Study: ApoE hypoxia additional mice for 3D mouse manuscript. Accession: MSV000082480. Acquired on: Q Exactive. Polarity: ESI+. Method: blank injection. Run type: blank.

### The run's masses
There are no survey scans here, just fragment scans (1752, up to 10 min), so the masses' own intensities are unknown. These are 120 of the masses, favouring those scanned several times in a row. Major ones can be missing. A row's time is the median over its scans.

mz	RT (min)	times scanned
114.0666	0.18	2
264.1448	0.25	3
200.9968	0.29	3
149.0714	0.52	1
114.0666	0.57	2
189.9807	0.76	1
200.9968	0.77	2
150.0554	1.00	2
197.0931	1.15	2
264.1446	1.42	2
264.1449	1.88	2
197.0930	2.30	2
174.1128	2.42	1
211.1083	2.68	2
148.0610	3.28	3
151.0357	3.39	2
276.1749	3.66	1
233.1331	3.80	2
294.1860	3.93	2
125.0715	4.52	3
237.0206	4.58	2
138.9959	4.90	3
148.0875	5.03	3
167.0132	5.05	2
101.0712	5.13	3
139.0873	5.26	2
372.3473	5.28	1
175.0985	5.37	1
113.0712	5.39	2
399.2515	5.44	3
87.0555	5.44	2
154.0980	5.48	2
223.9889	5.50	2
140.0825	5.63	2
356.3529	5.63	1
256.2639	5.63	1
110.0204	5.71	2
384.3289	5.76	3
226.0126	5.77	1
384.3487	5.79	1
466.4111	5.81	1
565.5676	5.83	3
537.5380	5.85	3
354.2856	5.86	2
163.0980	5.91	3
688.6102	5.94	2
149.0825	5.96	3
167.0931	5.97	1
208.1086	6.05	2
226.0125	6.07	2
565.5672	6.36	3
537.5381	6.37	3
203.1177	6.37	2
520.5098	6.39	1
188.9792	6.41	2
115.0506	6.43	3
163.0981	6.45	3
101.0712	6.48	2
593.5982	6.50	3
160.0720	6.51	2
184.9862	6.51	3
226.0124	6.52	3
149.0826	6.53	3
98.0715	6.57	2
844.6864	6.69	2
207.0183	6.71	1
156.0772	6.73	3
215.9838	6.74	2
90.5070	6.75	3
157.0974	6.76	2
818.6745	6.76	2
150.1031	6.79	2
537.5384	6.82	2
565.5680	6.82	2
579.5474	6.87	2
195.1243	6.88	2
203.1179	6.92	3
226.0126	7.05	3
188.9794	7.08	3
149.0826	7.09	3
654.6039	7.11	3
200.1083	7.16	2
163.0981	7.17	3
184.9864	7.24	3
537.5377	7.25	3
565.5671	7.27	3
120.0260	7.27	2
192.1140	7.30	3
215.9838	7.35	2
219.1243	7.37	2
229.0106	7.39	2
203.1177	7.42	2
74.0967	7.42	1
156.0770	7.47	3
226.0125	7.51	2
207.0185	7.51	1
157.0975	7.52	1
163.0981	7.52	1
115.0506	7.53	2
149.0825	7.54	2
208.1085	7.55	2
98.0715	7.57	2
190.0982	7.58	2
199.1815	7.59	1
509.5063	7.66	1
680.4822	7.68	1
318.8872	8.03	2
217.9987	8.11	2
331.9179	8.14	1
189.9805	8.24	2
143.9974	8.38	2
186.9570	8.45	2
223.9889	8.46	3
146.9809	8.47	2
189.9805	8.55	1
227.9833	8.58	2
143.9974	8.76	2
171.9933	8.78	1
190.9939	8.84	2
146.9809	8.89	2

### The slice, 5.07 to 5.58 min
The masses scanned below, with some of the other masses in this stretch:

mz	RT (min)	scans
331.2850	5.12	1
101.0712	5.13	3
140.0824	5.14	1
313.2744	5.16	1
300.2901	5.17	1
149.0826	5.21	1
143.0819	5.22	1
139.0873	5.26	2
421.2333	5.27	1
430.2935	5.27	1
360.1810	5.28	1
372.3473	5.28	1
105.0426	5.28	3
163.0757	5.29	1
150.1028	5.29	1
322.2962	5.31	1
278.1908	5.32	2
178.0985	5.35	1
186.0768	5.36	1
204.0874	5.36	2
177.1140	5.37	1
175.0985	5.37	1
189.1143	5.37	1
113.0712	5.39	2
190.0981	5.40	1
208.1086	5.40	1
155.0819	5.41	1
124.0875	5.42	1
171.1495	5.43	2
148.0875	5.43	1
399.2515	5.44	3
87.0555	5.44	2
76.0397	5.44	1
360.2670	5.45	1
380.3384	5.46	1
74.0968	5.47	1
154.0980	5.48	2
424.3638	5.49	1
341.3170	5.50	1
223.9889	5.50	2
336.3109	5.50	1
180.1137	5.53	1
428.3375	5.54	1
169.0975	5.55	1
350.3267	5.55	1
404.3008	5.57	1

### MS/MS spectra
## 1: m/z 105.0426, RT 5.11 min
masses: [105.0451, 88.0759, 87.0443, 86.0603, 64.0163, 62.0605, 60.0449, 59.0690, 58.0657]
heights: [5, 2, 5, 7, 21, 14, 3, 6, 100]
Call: Composition C4H6N2Na+; not identified further. This ion alone may not settle the call. Some main peaks are unassigned, so the spectrum may be mixed.

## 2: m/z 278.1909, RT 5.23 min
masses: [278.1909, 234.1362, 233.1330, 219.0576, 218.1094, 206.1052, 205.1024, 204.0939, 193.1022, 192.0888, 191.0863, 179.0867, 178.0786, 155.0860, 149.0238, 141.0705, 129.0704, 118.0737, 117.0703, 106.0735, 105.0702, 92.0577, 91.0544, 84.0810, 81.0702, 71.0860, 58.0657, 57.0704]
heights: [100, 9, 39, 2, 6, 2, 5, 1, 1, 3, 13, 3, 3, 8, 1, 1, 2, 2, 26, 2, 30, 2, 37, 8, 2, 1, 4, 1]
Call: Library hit: Amitriptyline; C20H23N; [M+H]+; C(CCN(C)C)=C1c2ccccc2CCc2ccccc21.
Fragment ions:
  58.0657: C3H8N+ dimethyliminium
  84.0810: C5H10N+
  91.0544: C7H7+ benzyl/tropylium
  105.0702: C8H9+
  117.0703: C9H9+
  129.0704: C10H9+
  141.0705: C11H9+
  155.0860: C12H11+
  179.0867: C14H11+
  191.0863: C15H11+
  193.1022: C15H13+
  205.1024: C16H13+ (*C=C1c2ccccc2CCc2ccccc21)
  218.1094: C17H14+•
  233.1330: C18H17+
  278.1909: C20H24N+ (precursor)

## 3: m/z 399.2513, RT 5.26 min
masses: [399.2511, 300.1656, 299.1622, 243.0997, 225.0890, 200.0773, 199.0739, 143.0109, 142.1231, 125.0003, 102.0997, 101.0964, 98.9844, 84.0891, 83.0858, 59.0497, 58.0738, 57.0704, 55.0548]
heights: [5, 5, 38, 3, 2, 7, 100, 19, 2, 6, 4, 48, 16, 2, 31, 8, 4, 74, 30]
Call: [M+H]+ of C18H39O7P: Tri(butoxyethyl)phosphate, CCCCOCCOP(=O)(OCCOCCCC)OCCOCCCC. Confidence 0.97. Class: Organic phosphoric acids and derivatives.
Chance of each structure for C18H39O7P [M+H]+:
  97% Tri(butoxyethyl)phosphate, CCCCOCCOP(=O)(OCCOCCCC)OCCOCCCC
  3% none of these
Fragment ions:
  55.0548: C4H7+
  57.0704: C4H9+ (*CCCC)
  59.0497: C3H7O+
  83.0858: C6H11+
  98.9844: H4O4P+
  101.0964: C6H13O+ (*CCOCCCC)
  125.0003: C2H6O4P+
  143.0109: C2H8O5P+
  199.0739: C6H16O5P+
  299.1622: C12H28O6P+ (*OP(=O)(OCCOCCCC)OCCOCCCC)
  399.2511: C18H40O7P+ (precursor)

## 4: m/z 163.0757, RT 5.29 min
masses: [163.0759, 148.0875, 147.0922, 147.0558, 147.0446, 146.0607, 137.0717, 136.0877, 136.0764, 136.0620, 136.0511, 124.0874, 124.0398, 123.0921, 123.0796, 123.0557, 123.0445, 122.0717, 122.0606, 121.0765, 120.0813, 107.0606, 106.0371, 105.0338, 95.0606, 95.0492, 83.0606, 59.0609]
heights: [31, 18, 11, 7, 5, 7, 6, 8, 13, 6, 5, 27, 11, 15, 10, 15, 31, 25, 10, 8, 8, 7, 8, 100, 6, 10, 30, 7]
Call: C10H11O2+; most likely C10H10O2 as [M+H]+. No structure assigned.

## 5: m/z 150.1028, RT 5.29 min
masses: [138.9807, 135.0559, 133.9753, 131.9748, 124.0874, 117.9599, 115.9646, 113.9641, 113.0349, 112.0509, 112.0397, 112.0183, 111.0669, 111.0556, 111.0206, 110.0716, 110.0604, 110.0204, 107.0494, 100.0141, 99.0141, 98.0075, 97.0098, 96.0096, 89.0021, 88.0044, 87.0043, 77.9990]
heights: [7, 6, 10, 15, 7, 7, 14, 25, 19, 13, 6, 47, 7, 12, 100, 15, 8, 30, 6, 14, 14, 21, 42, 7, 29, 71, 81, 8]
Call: Tentative composition C8H12N3+. This spectrum alone may not be enough to confirm it. Some main peaks are unassigned, so the spectrum may be mixed.

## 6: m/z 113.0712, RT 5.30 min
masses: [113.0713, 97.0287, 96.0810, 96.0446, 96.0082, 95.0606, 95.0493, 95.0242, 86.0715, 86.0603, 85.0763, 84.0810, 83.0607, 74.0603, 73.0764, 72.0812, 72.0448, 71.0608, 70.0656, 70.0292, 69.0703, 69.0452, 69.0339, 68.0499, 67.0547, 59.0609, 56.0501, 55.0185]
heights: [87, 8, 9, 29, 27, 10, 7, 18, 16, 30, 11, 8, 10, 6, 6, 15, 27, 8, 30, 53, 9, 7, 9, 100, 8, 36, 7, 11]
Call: Composition C5H9N2O+; not identified further. Confidence 0.98.
Fragment ions:
  55.0185: C3H3O+
  56.0501: C3H6N+
  59.0609: C2H7N2+
  68.0499: C4H6N+
  69.0339: C4H5O+
  69.0452: C3H5N2+
  70.0292: C3H4NO+
  70.0656: C4H8N+
  71.0608: C3H7N2+
  72.0448: C3H6NO+
  74.0603: C3H8NO+
  83.0607: C4H7N2+
  85.0763: C4H9N2+
  86.0603: C4H8NO+
  95.0606: C5H7N2+
  96.0446: C5H6NO+
  113.0713: C5H9N2O+ (precursor)

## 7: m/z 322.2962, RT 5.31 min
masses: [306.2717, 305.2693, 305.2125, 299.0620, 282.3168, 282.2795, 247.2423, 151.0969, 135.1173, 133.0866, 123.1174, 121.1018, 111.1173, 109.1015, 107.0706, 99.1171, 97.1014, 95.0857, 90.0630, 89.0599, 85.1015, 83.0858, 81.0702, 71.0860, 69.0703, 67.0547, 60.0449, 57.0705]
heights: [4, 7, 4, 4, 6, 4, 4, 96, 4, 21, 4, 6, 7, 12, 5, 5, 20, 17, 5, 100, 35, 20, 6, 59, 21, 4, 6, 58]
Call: [M+NH4]+ of C17H36O4; a weak lead is 2-[2-(2-undecoxyethoxy)ethoxy]ethanol, CCCCCCCCCCCOCCOCCOCCO or something close to it. Confidence 0.70.
Fragment ions:
  57.0705: C4H9+
  69.0703: C5H9+
  71.0860: C5H11+
  81.0702: C6H9+
  83.0858: C6H11+
  85.1015: C6H13+
  95.0857: C7H11+
  97.1014: C7H13+
  99.1171: C7H15+
  107.0706: C4H11O3+
  109.1015: C8H13+
  111.1173: C8H15+
  121.1018: C9H13+
  123.1174: C9H15+
  151.0969: C6H15O4+
  305.2693: C17H37O4+

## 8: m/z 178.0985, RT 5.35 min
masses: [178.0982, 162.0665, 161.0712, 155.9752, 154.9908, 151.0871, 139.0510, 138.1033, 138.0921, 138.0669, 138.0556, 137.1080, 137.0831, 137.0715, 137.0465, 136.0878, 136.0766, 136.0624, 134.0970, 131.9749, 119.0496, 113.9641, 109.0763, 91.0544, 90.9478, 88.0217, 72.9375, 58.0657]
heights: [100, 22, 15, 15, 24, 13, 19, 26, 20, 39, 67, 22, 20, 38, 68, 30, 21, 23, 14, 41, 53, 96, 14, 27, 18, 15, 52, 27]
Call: Tentative composition C9H12N3O+. This spectrum alone may not be enough to confirm it.

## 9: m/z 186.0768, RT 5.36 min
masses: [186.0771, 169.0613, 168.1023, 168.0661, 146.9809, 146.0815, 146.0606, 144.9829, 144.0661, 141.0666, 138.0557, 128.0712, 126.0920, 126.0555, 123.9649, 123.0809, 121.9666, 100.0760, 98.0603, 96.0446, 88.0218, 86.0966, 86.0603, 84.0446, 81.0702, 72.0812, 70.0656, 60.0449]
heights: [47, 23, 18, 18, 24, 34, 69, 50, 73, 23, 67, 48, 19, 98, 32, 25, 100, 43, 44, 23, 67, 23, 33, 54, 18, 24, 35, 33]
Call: Tentative composition C8H12NO4+. Confidence 0.87.
Fragment ions:
  60.0449: C2H6NO+
  70.0656: C4H8N+
  72.0812: C4H10N+
  81.0702: C6H9+
  84.0446: C4H6NO+
  86.0603: C4H8NO+
  86.0966: C5H12N+
  96.0446: C5H6NO+
  98.0603: C5H8NO+
  100.0760: C5H10NO+
  126.0555: C6H8NO2+
  128.0712: C6H10NO2+
  138.0557: C7H8NO2+
  144.0661: C6H10NO3+
  168.0661: C8H10NO3+
  186.0771: C8H12NO4+ (precursor)

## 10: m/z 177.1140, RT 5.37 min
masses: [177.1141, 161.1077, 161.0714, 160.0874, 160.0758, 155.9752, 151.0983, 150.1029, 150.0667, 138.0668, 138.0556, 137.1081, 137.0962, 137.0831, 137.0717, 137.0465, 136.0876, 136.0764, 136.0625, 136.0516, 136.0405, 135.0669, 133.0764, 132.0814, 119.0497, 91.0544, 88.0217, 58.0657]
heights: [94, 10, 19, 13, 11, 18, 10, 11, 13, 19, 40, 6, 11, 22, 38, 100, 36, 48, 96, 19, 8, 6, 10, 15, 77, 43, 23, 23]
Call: Tentative composition C9H13N4+. This spectrum alone may not be enough to confirm it. Some main peaks are unassigned, so the spectrum may be mixed.

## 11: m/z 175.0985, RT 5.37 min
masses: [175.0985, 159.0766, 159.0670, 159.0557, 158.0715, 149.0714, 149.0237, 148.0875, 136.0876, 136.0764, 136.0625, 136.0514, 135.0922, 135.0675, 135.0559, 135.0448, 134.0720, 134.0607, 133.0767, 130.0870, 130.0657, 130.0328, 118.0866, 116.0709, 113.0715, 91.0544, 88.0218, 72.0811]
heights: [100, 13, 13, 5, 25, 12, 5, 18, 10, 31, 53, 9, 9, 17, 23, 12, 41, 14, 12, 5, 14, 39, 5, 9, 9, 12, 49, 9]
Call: Tentative composition C9H11N4+. This spectrum alone may not be enough to confirm it.

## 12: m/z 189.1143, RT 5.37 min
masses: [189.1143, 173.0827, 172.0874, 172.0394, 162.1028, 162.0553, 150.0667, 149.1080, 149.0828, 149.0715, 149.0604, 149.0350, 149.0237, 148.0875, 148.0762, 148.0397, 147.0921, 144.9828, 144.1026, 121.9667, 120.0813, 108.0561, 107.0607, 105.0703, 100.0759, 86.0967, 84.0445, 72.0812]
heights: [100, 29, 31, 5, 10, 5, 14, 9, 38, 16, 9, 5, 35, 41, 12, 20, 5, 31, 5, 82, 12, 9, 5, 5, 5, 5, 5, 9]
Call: Tentative composition C10H13N4+. This ion alone may not settle the call.

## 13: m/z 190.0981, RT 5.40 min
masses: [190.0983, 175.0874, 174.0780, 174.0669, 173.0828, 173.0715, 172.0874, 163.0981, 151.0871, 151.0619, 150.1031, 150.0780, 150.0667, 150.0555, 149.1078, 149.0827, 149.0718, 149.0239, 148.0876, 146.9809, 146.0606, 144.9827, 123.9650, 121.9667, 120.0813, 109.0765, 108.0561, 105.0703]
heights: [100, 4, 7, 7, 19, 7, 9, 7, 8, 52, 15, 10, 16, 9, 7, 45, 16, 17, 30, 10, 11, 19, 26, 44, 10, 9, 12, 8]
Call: Tentative composition C10H12N3O+. This ion alone may not settle the call.

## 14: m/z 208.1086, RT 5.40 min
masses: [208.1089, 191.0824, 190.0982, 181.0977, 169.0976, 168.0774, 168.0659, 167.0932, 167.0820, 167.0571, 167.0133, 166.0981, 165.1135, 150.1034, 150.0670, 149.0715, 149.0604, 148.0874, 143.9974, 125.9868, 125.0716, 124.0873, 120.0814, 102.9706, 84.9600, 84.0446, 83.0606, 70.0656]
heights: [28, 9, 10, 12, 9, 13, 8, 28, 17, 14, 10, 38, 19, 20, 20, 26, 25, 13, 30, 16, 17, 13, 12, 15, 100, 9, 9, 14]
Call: Tentative composition C10H14N3O2+. This spectrum alone may not be enough to confirm it. Confidence 0.83.
Chance of each structure for C10H13N3O2 [M+H]+:
  11% N-(3-acetamido-5-aminophenyl)acetamide, CC(=O)Nc1cc(N)cc(NC(C)=O)c1
  5% N-(4-acetamido-3-aminophenyl)acetamide, CC(=O)Nc1ccc(NC(C)=O)c(N)c1
  3% N-(5-acetyl-2,6-dimethylpyrimidin-4-yl)acetamide, CC(=O)Nc1nc(C)nc(C)c1C(C)=O
  81% none of these
Fragment ions:
  70.0656: C4H8N+
  83.0606: C4H7N2+
  84.0446: C4H6NO+
  120.0814: C8H10N+
  124.0873: C6H10N3+
  125.0716: C6H9N2O+
  148.0874: C8H10N3+
  149.0604: C9H9O2+
  149.0715: C8H9N2O+
  150.0670: C7H8N3O+
  150.1034: C8H12N3+
  166.0981: C8H12N3O+
  167.0820: C8H11N2O2+
  168.0774: C7H10N3O2+
  169.0976: C8H13N2O2+
  181.0977: C9H13N2O2+
  190.0982: C10H12N3O+
  191.0824: C10H11N2O2+
  208.1089: C10H14N3O2+ (precursor)

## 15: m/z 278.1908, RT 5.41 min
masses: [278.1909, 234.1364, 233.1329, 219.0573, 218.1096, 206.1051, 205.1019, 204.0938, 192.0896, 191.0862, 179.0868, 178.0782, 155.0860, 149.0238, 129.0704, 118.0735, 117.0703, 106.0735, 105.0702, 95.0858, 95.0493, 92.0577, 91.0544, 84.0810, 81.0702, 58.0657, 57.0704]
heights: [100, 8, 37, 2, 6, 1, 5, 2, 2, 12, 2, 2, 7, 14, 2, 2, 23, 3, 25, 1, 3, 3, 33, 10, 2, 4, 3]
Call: Composition C20H24N+; not identified further. Confidence 1.00.
Fragment ions:
  57.0704: C4H9+
  58.0657: C3H8N+
  81.0702: C6H9+
  84.0810: C5H10N+
  91.0544: C7H7+
  105.0702: C8H9+
  117.0703: C9H9+
  129.0704: C10H9+
  155.0860: C12H11+
  179.0868: C14H11+
  191.0862: C15H11+
  205.1019: C16H13+
  218.1096: C17H14+•
  233.1329: C18H17+
  278.1909: C20H24N+ (precursor)

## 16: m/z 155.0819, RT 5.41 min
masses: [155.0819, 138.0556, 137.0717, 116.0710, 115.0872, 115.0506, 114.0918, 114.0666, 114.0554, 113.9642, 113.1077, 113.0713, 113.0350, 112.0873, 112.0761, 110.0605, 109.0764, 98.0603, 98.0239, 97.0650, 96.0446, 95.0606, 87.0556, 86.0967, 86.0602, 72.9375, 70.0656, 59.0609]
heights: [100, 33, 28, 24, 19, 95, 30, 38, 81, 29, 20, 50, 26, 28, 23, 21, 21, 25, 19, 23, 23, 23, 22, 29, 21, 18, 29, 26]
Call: Composition C7H11N2O2+; not identified further. Confidence 0.99.
Fragment ions:
  59.0609: C2H7N2+
  70.0656: C4H8N+
  86.0602: C4H8NO+
  87.0556: C3H7N2O+
  95.0606: C5H7N2+
  96.0446: C5H6NO+
  97.0650: C6H9O+
  98.0239: C4H4NO2+
  98.0603: C5H8NO+
  109.0764: C6H9N2+
  110.0605: C6H8NO+
  112.0761: C6H10NO+
  113.0350: C4H5N2O2+
  113.0713: C5H9N2O+
  114.0554: C5H8NO2+
  115.0506: C4H7N2O2+
  116.0710: C5H10NO2+
  137.0717: C7H9N2O+
  138.0556: C7H8NO2+
  155.0819: C7H11N2O2+ (precursor)

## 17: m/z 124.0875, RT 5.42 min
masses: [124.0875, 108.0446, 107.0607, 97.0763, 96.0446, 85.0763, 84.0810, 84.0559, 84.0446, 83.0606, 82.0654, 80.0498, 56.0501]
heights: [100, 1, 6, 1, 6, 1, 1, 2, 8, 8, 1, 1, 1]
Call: Composition C6H10N3+; not identified further. Confidence 1.00. Class: Diazines.
Fragment ions:
  56.0501: C3H6N+
  80.0498: C5H6N+
  82.0654: C5H8N+
  83.0606: C4H7N2+
  84.0559: C3H6N3+
  84.0810: C5H10N+
  85.0763: C4H9N2+
  97.0763: C5H9N2+
  107.0607: C6H7N2+
  124.0875: C6H10N3+ (precursor)

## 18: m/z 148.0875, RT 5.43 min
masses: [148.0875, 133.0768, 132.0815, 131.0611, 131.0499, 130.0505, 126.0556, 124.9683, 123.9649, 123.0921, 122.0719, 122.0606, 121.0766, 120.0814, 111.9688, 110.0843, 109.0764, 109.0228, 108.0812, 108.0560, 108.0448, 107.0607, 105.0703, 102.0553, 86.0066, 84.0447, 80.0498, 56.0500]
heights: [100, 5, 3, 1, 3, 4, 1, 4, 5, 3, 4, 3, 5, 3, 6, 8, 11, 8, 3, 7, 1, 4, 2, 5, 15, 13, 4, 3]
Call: Tentative composition C8H10N3+. This ion alone may not settle the call.

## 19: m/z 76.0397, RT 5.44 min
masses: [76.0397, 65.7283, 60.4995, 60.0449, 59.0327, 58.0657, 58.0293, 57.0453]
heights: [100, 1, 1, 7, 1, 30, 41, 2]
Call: C2H6NO2+; most likely C2H5NO2 as [M+H]+. No structure assigned. Confidence 0.99. Class: Carboxylic acids and derivatives.
Chance of each structure for C2H5NO2 [M+H]+:
  45% Glycine, NCC(=O)O
  55% none of these
Fragment ions:
  58.0293: C2H4NO+
  76.0397: C2H6NO2+ (precursor)

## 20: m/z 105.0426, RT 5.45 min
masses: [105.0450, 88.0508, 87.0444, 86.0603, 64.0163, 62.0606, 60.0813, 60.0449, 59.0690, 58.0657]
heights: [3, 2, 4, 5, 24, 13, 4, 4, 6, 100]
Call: Composition C4H6N2Na+; not identified further. This ion alone may not settle the call. Some main peaks are unassigned, so the spectrum may be mixed.

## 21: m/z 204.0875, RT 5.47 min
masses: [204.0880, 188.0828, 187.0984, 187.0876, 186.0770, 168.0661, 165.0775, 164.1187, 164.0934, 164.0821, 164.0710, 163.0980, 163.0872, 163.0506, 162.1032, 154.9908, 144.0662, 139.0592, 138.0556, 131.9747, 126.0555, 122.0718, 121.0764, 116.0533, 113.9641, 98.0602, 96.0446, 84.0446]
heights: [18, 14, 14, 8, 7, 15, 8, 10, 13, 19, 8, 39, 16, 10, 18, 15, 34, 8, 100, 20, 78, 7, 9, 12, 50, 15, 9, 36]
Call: Tentatively N-acetylglucosamine, CC(=O)NC1C(O)OC(CO)C(O)C1O (C8H15NO6, [M+H-H2O]+). Confidence 0.63.
Chance of each structure:
  63% N-acetylglucosamine, CC(=O)NC1C(O)OC(CO)C(O)C1O as [M+H-H2O]+
  7% CC(=O)NC1C2OCC(O2)C(O)C1O as [M+H]+
  6% N-Acetyl-D-Mannosamine, CC(=O)NC(C=O)C(O)C(O)C(O)CO as [M+H-H2O]+
  24% none of these
Fragment ions:
  84.0446: C4H6NO+
  96.0446: C5H6NO+
  98.0602: C5H8NO+
  126.0555: C6H8NO2+
  138.0556: C7H8NO2+
  144.0662: C6H10NO3+
  168.0661: C8H10NO3+
  186.0770: C8H12NO4+
  204.0880: C8H14NO5+ (precursor)

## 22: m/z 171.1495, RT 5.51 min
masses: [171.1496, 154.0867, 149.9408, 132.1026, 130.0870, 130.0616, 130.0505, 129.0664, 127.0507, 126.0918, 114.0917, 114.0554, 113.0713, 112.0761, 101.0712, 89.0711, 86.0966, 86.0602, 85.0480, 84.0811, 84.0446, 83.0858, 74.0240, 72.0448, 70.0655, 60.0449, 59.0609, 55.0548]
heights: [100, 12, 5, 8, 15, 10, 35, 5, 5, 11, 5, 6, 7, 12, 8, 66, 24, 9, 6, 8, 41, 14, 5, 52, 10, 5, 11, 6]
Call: C9H19N2O+; most likely C9H18N2O as [M+H]+. No structure assigned. Confidence 0.86.
Chance of each structure for C9H18N2O [M+H]+:
  43% 3-Cyclohexyl-1,1-dimethylurea, CN(C)C(=O)NC1CCCCC1
  57% none of these
Fragment ions:
  55.0548: C4H7+
  59.0609: C2H7N2+
  60.0449: C2H6NO+
  70.0655: C4H8N+
  72.0448: C3H6NO+
  83.0858: C6H11+
  84.0446: C4H6NO+
  84.0811: C5H10N+
  86.0602: C4H8NO+
  86.0966: C5H12N+
  89.0711: C3H9N2O+
  101.0712: C4H9N2O+
  112.0761: C6H10NO+
  113.0713: C5H9N2O+
  114.0917: C6H12NO+
  126.0918: C7H12NO+
  171.1496: C9H19N2O+ (precursor)

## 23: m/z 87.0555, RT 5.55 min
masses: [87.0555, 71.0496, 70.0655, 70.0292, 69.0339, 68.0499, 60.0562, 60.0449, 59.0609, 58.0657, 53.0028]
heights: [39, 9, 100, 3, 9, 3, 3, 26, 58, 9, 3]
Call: C3H7N2O+; most likely C3H6N2O as [M+H]+. No structure assigned.

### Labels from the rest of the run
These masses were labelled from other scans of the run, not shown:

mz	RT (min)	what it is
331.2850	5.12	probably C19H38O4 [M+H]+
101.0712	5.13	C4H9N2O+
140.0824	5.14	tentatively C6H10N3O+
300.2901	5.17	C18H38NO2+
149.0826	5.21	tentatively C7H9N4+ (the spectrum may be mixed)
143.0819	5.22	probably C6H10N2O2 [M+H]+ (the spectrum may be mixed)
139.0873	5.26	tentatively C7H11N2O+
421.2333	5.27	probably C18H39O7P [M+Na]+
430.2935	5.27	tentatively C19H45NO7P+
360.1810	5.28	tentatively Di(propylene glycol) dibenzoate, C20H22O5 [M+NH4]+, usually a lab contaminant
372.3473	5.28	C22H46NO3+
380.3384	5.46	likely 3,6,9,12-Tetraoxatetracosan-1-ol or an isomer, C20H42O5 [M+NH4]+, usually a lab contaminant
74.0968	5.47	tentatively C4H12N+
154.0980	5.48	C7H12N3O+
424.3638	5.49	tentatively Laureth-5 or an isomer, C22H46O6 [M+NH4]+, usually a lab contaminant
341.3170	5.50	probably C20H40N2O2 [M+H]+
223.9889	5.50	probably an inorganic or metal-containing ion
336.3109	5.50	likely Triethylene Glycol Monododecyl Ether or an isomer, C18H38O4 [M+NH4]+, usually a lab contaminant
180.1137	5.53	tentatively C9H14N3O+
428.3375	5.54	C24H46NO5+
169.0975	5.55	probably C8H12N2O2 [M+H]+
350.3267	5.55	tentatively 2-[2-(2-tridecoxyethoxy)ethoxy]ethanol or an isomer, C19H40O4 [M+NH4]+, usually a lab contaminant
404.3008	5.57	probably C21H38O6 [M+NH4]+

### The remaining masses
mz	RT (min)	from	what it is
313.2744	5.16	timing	probably [M+H-H2O]+ of the molecule that gives 331.2850 (C19H38O4)
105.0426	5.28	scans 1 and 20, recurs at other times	probably C4H6N2Na+ (the spectrum may be mixed) (perhaps background, or a peak's tail)
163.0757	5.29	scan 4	probably C10H10O2 [M+H]+
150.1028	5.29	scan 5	tentatively C8H12N3+ (the spectrum may be mixed)
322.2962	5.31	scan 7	tentatively 2-[2-(2-undecoxyethoxy)ethoxy]ethanol or an isomer, C17H36O4 [M+NH4]+, usually a lab contaminant
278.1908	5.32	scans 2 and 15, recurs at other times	putatively Amitriptyline, C20H23N [M+H]+ (perhaps background, or a peak's tail)
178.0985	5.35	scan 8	tentatively C9H12N3O+
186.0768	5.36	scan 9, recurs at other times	tentatively C8H12NO4+ (perhaps background, or a peak's tail)
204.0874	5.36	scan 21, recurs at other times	tentatively N-acetylglucosamine, C8H15NO6 [M+H-H2O]+ (perhaps background, or a peak's tail)
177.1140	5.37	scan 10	tentatively C9H13N4+ (the spectrum may be mixed)
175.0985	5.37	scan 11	tentatively C9H11N4+
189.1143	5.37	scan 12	tentatively C10H13N4+
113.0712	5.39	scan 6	C5H9N2O+
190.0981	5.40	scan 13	tentatively C10H12N3O+
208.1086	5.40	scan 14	tentatively C10H14N3O2+
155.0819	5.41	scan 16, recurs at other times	C7H11N2O2+ (perhaps background, or a peak's tail)
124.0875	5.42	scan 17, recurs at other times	C6H10N3+ (perhaps background, or a peak's tail)
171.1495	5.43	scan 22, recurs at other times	probably C9H18N2O [M+H]+ (perhaps background, or a peak's tail)
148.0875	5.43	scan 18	tentatively C8H10N3+
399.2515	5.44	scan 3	Tri(butoxyethyl)phosphate, C18H39O7P [M+H]+, usually a lab contaminant
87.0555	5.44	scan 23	probably C3H6N2O [M+H]+
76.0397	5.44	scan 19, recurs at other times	probably C2H5NO2 [M+H]+ (perhaps background, or a peak's tail)
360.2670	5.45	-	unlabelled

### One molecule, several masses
- At 5.12 min, 2 masses probably come from one molecule, C19H38O4: 331.2850 [M+H]+ and 313.2744 [M+H-H2O]+.